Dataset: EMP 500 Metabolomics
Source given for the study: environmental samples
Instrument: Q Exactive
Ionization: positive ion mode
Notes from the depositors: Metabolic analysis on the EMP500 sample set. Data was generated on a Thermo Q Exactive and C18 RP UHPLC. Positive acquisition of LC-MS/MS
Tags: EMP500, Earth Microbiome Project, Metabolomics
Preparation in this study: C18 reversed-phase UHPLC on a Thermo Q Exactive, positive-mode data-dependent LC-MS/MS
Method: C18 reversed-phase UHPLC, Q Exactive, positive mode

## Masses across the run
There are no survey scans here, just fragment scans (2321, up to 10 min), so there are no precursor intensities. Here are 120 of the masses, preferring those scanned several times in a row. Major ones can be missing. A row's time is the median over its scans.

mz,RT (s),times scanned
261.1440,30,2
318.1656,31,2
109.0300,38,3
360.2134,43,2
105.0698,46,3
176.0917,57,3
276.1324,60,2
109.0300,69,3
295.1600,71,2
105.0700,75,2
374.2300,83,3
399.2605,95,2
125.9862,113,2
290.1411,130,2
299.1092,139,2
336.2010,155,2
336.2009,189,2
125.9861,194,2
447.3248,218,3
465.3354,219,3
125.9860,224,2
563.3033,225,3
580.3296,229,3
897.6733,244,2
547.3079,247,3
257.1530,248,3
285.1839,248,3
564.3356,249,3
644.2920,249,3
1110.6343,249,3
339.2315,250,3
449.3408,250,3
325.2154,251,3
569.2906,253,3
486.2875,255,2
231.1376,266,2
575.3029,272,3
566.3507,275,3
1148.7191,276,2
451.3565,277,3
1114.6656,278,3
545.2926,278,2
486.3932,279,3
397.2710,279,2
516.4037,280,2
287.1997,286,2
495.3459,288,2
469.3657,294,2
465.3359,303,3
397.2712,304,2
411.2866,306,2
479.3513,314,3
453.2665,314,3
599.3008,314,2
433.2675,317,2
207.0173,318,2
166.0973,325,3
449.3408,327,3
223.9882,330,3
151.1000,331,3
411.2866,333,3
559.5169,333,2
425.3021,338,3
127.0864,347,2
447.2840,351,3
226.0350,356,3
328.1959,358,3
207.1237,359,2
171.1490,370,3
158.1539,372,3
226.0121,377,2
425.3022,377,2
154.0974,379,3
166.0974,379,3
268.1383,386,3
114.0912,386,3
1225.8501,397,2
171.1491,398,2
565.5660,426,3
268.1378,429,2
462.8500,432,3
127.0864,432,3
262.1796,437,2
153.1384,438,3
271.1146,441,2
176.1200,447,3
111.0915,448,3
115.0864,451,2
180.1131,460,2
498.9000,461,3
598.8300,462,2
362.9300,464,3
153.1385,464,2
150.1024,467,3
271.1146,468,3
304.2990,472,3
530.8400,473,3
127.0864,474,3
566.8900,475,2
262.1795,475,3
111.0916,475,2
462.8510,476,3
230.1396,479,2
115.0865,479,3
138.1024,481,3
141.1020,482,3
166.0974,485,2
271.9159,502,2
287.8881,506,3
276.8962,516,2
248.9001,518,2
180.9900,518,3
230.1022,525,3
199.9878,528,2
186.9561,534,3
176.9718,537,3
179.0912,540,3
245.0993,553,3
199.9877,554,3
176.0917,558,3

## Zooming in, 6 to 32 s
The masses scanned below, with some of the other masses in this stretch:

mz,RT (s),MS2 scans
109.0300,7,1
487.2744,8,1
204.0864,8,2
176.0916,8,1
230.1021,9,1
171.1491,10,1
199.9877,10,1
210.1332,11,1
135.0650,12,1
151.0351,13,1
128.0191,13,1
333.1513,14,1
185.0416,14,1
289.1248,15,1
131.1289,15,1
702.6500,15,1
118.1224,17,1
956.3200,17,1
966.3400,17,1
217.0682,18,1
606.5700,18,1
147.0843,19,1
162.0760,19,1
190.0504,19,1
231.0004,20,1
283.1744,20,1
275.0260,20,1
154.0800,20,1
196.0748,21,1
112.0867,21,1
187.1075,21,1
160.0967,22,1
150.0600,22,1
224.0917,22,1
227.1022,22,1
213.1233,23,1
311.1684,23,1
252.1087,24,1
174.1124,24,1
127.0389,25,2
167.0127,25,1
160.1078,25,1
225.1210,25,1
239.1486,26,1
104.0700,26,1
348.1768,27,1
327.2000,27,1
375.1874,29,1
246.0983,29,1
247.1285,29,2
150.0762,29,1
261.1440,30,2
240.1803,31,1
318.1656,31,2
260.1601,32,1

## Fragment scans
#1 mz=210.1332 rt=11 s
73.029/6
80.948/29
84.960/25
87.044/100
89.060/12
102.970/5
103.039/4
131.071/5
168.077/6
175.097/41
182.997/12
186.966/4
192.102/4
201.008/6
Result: Likely formula C8H16O5 ([M+NH4]+, ion C8H20NO5+).
Chance of each structure for C8H16O5 [M+NH4]+: 2-[2-[2-(2-hydroxyethoxy)ethoxy]ethoxy]acetaldehyde, O=CCOCCOCCOCCO (0.09); 2-(2-hydroxyethoxy)ethyl 4-hydroxybutanoate, O=C(CCCO)OCCOCCO (0.09); other (0.82)
Fragment ions: 175.097 C8H15O4+ (loss of H2O + NH3); 131.071 C6H11O3+; 103.039 C4H7O3+; 89.060 C4H9O2+ (loss of C4H11NO3); 87.044 C4H7O2+; 73.029 C3H5O2+

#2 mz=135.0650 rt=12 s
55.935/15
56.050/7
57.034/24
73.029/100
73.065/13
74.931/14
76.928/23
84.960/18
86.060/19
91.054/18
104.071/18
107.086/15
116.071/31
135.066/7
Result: Likely formula C5H10O4 ([M+H]+, ion C5H11O4+).

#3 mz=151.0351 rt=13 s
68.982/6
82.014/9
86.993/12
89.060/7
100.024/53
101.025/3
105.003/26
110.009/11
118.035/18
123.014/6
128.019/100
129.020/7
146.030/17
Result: Probably not a sample metabolite as such: magnesium adduct ion, MgC5H7N2O2+.

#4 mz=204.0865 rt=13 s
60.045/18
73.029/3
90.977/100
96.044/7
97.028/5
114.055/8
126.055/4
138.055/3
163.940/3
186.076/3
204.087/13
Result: The ion is C8H14NO5+. Much of the strong signal is not assigned to this ion.

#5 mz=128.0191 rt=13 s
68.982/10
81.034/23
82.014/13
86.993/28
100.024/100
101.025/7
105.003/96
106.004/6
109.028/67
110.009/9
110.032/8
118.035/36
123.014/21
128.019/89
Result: Probably not a sample metabolite as such: magnesium adduct ion, MgC3H6NO3+.

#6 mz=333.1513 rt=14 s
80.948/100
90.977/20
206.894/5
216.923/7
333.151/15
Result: The ion is C13H26NaO8+. This ion alone may not settle the call. Much of the strong signal is not assigned to this ion.

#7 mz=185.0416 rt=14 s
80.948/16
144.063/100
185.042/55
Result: The ion is C6H10NaO5+. This ion alone may not settle the call. Much of the strong signal is not assigned to this ion.

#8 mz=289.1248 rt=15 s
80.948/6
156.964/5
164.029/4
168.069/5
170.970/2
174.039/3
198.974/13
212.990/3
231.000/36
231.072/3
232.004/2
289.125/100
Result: The ion is C11H22NaO7+. This ion alone may not settle the call.

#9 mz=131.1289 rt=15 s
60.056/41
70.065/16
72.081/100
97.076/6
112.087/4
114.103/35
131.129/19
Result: [M+H]+, C5H14N4, N=C(N)NCCCCN, Agmatine [level 2] Stereochemistry is not determined.
Fragment ions: 131.129 precursor; 114.103 C5H12N3+ (loss of NH3); 72.081 C4H10N+ (loss of CH5N3)

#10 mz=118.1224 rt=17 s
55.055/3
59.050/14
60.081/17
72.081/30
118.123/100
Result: Likely formula C6H16NO ([M]+, ion C6H16NO+). Likely class: Organonitrogen compounds.
Chance of each structure for C6H16NO [M]+: 2-methylcholine, CC(O)C[N+](C)(C)C (0.44); 3-hydroxypropyl(trimethyl)azanium, C[N+](C)(C)CCCO (0.26); other (0.30)
Fragment ions: 118.123 precursor; 72.081 C4H10N+ (loss of C2H6O); 60.081 C3H10N+ (loss of C3H6O); 59.050 C3H7O+ (loss of C3H9N); 55.055 C4H7+

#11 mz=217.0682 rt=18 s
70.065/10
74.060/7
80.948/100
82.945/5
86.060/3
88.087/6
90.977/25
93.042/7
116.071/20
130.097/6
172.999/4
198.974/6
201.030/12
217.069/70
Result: The ion is C7H14NaO6+. A better scan would help confirm this.

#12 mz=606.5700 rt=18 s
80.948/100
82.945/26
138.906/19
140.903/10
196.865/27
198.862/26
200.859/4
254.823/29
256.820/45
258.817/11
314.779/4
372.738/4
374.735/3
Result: Likely inorganic or metal-containing ion.

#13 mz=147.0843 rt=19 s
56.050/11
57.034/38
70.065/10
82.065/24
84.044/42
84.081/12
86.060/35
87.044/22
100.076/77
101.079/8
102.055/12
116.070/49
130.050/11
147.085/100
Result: Best ion formula, uncertain: C6H12NO3+. What was isolated is the M+1 isotope of that ion.

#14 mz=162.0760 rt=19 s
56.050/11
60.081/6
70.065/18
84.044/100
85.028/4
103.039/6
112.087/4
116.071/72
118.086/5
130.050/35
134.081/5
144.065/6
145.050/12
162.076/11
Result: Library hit: Glutamic acid gamma methyl ester; C6H11NO4; [M+H]+; COC(=O)CCC(N)C(=O)O. Regioisomers cannot be ruled out by MS2.
Fragment ions: 162.076 precursor; 145.050 C6H9O4+ (loss of NH3); 144.065 C6H10NO3+ (loss of H2O); 130.050 C5H8NO3+ (loss of CH4O); 116.071 C5H10NO2+ (loss of CH2O2); 103.039 C4H7O3+ (loss of C2H5NO); 85.028 C4H5O2+ (loss of C2H7NO2); 84.044 C4H6NO+ (loss of C2H6O3); 56.050 C3H6N+ (loss of C3H6O4)

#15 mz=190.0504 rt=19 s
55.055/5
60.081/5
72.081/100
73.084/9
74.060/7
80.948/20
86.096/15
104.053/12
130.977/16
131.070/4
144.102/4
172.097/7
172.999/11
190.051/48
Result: Mass differences fit C3H9N to 130.977.

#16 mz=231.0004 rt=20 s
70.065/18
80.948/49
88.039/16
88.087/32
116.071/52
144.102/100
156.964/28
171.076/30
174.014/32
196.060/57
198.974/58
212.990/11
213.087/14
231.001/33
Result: Mass differences fit H2O to 212.990, CH4O to 198.974.

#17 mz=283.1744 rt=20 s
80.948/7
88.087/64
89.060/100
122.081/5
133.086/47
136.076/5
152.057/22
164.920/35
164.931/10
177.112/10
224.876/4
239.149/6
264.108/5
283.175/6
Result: [M+H]+ of C12H26O7; best candidate, uncertain: Hexaethylene glycol, OCCOCCOCCOCCOCCOCCO.
Chance of each structure for C12H26O7 [M+H]+: Hexaethylene glycol, OCCOCCOCCOCCOCCOCCO (0.58); other (0.42)
Fragment ions: 283.175 precursor; 239.149 C10H23O6+ (loss of C2H4O); 177.112 C8H17O4+ (loss of C4H10O3); 133.086 C6H13O3+ (loss of C6H14O4); 89.060 C4H9O2+ (loss of C8H18O5)

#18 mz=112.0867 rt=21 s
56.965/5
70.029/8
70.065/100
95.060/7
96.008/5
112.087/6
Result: The ion is C5H10N3+. Possibly formed in the source.
Fragment ions: 112.087 precursor; 95.060 C5H7N2+ (loss of NH3); 70.065 C4H8N+ (loss of CH2N2)

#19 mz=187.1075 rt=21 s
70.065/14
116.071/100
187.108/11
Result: [M+H]+ of C8H14N2O3; probably Alanyl-proline, CC(N)C(=O)N1CCCC1C(=O)O or a near isomer. Likely class: Carboxylic acids and derivatives.
Fragment ions: 187.108 precursor; 116.071 C5H10NO2+ (loss of C3H5NO); 70.065 C4H8N+ (loss of C4H7NO3)

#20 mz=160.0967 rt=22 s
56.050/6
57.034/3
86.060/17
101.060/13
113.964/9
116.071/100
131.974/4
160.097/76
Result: Likely formula C7H13NO3 ([M+H]+, ion C7H14NO3+).
Fragment ions: 160.097 precursor; 116.071 C5H10NO2+ (loss of C2H4O); 101.060 C5H9O2+ (loss of C2H5NO); 86.060 C4H8NO+ (loss of C3H6O2); 56.050 C3H6N+ (loss of C4H8O3)

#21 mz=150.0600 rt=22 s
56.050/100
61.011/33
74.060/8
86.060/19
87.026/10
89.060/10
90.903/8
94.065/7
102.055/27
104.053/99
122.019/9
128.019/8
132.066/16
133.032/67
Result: Likely formula C5H11NO2S ([M+H]+, ion C5H12NO2S+). Likely class: Carboxylic acids and derivatives.
Chance of each structure for C5H11NO2S [M+H]+: Methionine, CSCCC(N)C(=O)O (0.14); other (0.86)
Fragment ions: 133.032 C5H9O2S+ (loss of NH3); 104.053 C4H10NS+ (loss of CH2O2); 102.055 C4H8NO2+ (loss of CH4S); 89.060 C4H9O2+ (loss of CH3NS); 87.026 C4H7S+ (loss of CH5NO2); 86.060 C4H8NO+ (loss of CH4OS); 74.060 C3H8NO+ (loss of C2H4OS); 61.011 C2H5S+ (loss of C3H7NO2); 56.050 C3H6N+ (loss of C2H6O2S)

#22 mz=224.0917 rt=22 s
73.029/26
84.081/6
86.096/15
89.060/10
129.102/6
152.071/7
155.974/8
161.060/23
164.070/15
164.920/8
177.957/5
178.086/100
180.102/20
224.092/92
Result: Likely formula C11H13NO4 ([M+H]+, ion C11H14NO4+).
Chance of each structure for C11H13NO4 [M+H]+: CC1(C(=O)O)NCCc2cc(O)c(O)cc21 (0.44); CC1NC(C(=O)O)Cc2cc(O)c(O)cc21 (0.14); other (0.42)
Fragment ions: 224.092 precursor; 180.102 C10H14NO2+ (loss of CO2); 178.086 C10H12NO2+ (loss of CH2O2); 164.070 C9H10NO2+ (loss of C2H4O2); 161.060 C10H9O2+ (loss of CH5NO2); 152.071 C8H10NO2+ (loss of C3H4O2); 89.060 C4H9O2+ (loss of C7H5NO2); 84.081 C5H10N+ (loss of C6H4O4); 73.029 C3H5O2+ (loss of C8H9NO2)

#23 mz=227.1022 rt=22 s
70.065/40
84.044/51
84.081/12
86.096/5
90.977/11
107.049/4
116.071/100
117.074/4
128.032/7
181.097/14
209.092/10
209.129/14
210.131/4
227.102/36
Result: Level 2: PyroGlu-Pro | C10H14N2O4 | [M+H]+ | O=C1CCC(C(=O)N2CCCC2C(=O)O)N1 Could also be carbidopa (CC(Cc1ccc(O)c(O)c1)(NN)C(=O)O).
Fragment ions: 227.102 precursor; 209.092 C10H13N2O3+ (loss of H2O); 181.097 C9H13N2O2+ (loss of CH2O2); 116.071 C5H10NO2+ (loss of C5H5NO2); 84.081 C5H10N+ (loss of C5H5NO4); 84.044 C4H6NO+ (loss of C6H9NO3); 70.065 C4H8N+ (loss of C6H7NO4)

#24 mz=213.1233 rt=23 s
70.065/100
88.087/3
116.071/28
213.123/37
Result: [M+H]+ of C10H16N2O3; probably Pro-Pro, O=C(O)C1CCCN1C(=O)C1CCCN1 or a near isomer. Likely class: Carboxylic acids and derivatives.
Fragment ions: 213.123 precursor; 116.071 C5H10NO2+ (loss of C5H7NO); 70.065 C4H8N+ (loss of C6H9NO3)

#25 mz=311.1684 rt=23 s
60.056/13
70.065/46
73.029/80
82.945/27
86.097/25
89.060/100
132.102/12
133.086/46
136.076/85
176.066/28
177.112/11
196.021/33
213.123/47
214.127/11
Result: Small ions: 132.102 C6H14NO2+, 89.060 C4H9O2+, 86.097 C5H12N+, 73.029 C3H5O2+, 70.065 C4H8N+. Commonly read as 89.060 (polyethylene glycol unit), 86.097 (leucine or isoleucine immonium), 70.065 (proline immonium), though other structures fit.

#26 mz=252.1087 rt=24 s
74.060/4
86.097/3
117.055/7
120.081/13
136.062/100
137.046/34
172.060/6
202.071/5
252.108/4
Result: [M+H]+ of C10H13N5O3; best candidate, uncertain: Deoxyadenosine, Nc1ncnc2c1ncn2C1CC(O)C(CO)O1.
Chance of each structure for C10H13N5O3 [M+H]+: Deoxyadenosine, Nc1ncnc2c1ncn2C1CC(O)C(CO)O1 (0.69); other (0.31)
Fragment ions: 252.108 precursor; 137.046 C5H5N4O+ (loss of C5H9NO2); 136.062 C5H6N5+ (loss of C5H8O3); 120.081 C8H10N+ (loss of C2H4N4O3); 117.055 C5H9O3+ (loss of C5H5N5)

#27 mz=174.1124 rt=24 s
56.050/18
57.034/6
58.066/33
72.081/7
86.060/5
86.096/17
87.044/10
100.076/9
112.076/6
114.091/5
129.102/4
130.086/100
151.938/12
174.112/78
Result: Likely formula C8H15NO3 ([M+H]+, ion C8H16NO3+).
Fragment ions: 174.112 precursor; 130.086 C6H12NO2+ (loss of C2H4O); 114.091 C6H12NO+ (loss of C2H4O2); 112.076 C6H10NO+ (loss of C2H6O2); 100.076 C5H10NO+ (loss of C3H6O2); 87.044 C4H7O2+ (loss of C4H9NO); 86.096 C5H12N+ (loss of C3H4O3); 86.060 C4H8NO+ (loss of C4H8O2); 72.081 C4H10N+ (loss of C4H6O3); 58.066 C3H8N+ (loss of C5H8O3); 57.034 C3H5O+ (loss of C5H11NO2); 56.050 C3H6N+ (loss of C5H10O3)

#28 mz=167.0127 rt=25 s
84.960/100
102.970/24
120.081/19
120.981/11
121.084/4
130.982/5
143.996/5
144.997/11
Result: Probably not a sample metabolite as such: calcium adduct ion, CaC5H7N2O2+.

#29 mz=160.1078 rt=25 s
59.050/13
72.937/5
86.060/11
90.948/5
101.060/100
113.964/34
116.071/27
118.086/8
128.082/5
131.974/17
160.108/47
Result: Likely formula C6H13N3O2 ([M+H]+, ion C6H14N3O2+). Likely class: Carboxylic acids and derivatives.
Chance of each structure for C6H13N3O2 [M+H]+: Guanidinobutyric acid methyl ester, COC(=O)CCCNC(=N)N (0.36); other (0.64)
Fragment ions: 160.108 precursor; 128.082 C5H10N3O+ (loss of CH4O); 118.086 C5H12NO2+ (loss of CH2N2); 116.071 C5H10NO2+ (loss of CH4N2); 101.060 C5H9O2+ (loss of CH5N3); 86.060 C4H8NO+ (loss of C2H6N2O); 59.050 C3H7O+ (loss of C3H7N3O)

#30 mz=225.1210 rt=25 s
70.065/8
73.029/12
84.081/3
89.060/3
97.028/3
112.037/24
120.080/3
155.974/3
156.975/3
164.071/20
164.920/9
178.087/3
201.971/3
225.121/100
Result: Likely formula C9H18N2O3 ([M+Na]+, ion C9H18N2NaO3+). Likely class: Carboxylic acids and derivatives. This ion alone may not settle the call.
Fragment ions: 225.121 precursor; 120.080 C8H10N+; 112.037 C3H7NNaO2+ (loss of C6H11NO); 97.028 C5H5O2+; 89.060 C4H9O2+ (loss of C5H9N2NaO); 84.081 C5H10N+ (loss of C4H8NNaO3); 73.029 C3H5O2+ (loss of C6H13N2NaO); 70.065 C4H8N+ (loss of C5H10NNaO3)

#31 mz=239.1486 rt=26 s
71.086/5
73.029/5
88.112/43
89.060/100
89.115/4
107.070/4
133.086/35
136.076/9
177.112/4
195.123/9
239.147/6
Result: [M+H]+ of C10H22O6, probably pentaethylene glycol, OCCOCCOCCOCCOCCO. Likely class: Organooxygen compounds.
Chance of each structure for C10H22O6 [M+H]+: pentaethylene glycol, OCCOCCOCCOCCOCCO (0.77); other (0.23)
Fragment ions: 239.147 precursor; 195.123 C8H19O5+ (loss of C2H4O); 133.086 C6H13O3+ (loss of C4H10O3); 89.060 C4H9O2+ (loss of C6H14O4); 73.029 C3H5O2+; 71.086 C5H11+ (loss of C5H12O6)

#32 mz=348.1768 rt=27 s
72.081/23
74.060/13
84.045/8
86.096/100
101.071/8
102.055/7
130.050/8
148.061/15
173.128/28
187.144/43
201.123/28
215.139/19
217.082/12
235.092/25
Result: Likely formula C14H25N3O7 ([M+H]+, ion C14H26N3O7+). Likely class: Polypeptides.
Chance of each structure for C14H25N3O7 [M+H]+: Leu-Ser-Glu, CC(C)CC(N)C(=O)NC(CO)C(=O)NC(CCC(=O)O)C(=O)O (0.14); other (0.86)
Fragment ions: 235.092 C8H15N2O6+ (loss of C6H11NO); 217.082 C8H13N2O5+ (loss of C6H13NO2); 215.139 C10H19N2O3+ (loss of C4H7NO4); 201.123 C9H17N2O3+ (loss of C5H9NO4); 187.144 C9H19N2O2+ (loss of C5H7NO5); 173.128 C8H17N2O2+ (loss of C6H9NO5); 148.061 C5H10NO4+; 130.050 C5H8NO3+; 102.055 C4H8NO2+; 101.071 C4H9N2O+; 86.096 C5H12N+; 84.045 C4H6NO+; 74.060 C3H8NO+; 72.081 C4H10N+

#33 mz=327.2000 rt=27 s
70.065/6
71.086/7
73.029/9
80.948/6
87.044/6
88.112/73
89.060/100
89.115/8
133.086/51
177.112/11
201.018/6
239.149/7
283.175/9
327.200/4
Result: [M+H]+ of C14H30O8, probably heptaethylene glycol, OCCOCCOCCOCCOCCOCCOCCO. Likely class: Organooxygen compounds.
Chance of each structure for C14H30O8 [M+H]+: heptaethylene glycol, OCCOCCOCCOCCOCCOCCOCCO (0.87); other (0.13)
Fragment ions: 327.200 precursor; 283.175 C12H27O7+ (loss of C2H4O); 239.149 C10H23O6+ (loss of C4H8O2); 177.112 C8H17O4+ (loss of C6H14O4); 133.086 C6H13O3+ (loss of C8H18O5); 89.060 C4H9O2+; 87.044 C4H7O2+; 73.029 C3H5O2+; 71.086 C5H11+

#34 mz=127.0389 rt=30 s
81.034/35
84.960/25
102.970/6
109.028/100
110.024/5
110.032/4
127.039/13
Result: The ion is C6H7O3+.
Fragment ions: 127.039 precursor; 109.028 C6H5O2+ (loss of H2O); 81.034 C5H5O+ (loss of CH2O2)

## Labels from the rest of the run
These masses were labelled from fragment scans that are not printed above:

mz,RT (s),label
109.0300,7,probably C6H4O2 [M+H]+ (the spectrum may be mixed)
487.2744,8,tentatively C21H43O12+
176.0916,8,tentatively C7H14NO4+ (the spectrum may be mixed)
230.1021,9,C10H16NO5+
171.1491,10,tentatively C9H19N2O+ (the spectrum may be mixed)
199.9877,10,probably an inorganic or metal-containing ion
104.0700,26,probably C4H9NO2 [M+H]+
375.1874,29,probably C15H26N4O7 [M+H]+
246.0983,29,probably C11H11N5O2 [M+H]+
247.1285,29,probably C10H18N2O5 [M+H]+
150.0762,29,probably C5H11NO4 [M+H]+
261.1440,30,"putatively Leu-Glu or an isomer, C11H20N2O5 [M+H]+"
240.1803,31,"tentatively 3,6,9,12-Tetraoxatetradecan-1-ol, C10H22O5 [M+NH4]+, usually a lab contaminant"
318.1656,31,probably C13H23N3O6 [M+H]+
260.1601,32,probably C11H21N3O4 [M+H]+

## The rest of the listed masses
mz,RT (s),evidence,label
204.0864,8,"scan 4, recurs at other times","probably C8H14NO5+ (the spectrum may be mixed) (perhaps background, or a peak's tail)"
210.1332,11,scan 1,probably C8H16O5 [M+NH4]+
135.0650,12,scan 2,probably C5H10O4 [M+H]+
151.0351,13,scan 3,probably a magnesium adduct ion
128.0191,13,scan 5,probably a magnesium adduct ion
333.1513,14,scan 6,probably C13H26NaO8+ (the spectrum may be mixed)
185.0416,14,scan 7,probably C6H10NaO5+ (the spectrum may be mixed)
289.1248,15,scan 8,probably C11H22NaO7+
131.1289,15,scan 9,"putatively Agmatine, C5H14N4 [M+H]+"
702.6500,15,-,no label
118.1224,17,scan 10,probably C6H16NO [M]+
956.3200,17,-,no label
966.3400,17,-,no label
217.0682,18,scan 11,probably C7H14NaO6+
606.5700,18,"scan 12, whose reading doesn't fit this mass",no label
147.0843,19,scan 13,perhaps an isotope peak of C6H12NO3+
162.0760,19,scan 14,"putatively Glutamic acid gamma methyl ester, C6H11NO4 [M+H]+"
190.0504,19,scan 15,no label
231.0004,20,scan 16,no label
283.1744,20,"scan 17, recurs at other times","tentatively Hexaethylene glycol, C12H26O7 [M+H]+, usually a lab contaminant (perhaps background, or a peak's tail)"
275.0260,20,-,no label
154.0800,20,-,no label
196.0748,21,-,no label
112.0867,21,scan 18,probably C5H10N3+
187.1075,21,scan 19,"likely Alanyl-proline or an isomer, C8H14N2O3 [M+H]+"
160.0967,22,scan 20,probably C7H13NO3 [M+H]+
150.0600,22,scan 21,probably C5H11NO2S [M+H]+
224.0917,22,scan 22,probably C11H13NO4 [M+H]+
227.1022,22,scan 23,"putatively PyroGlu-Pro or an isomer, C10H14N2O4 [M+H]+"
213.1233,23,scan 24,"likely Pro-Pro or an isomer, C10H16N2O3 [M+H]+"
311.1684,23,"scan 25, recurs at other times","no label (perhaps background, or a peak's tail)"
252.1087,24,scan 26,"tentatively Deoxyadenosine, C10H13N5O3 [M+H]+"
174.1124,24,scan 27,probably C8H15NO3 [M+H]+
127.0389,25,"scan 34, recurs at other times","C6H7O3+ (perhaps background, or a peak's tail)"
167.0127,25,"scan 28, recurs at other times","probably a calcium adduct ion (perhaps background, or a peak's tail)"
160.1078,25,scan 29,probably C6H13N3O2 [M+H]+
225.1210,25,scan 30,probably C9H18N2O3 [M+Na]+
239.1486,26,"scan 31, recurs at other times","likely pentaethylene glycol, C10H22O6 [M+H]+, usually a lab contaminant (perhaps background, or a peak's tail)"
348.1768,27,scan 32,probably C14H25N3O7 [M+H]+
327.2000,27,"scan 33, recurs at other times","likely heptaethylene glycol, C14H30O8 [M+H]+, usually a lab contaminant (perhaps background, or a peak's tail)"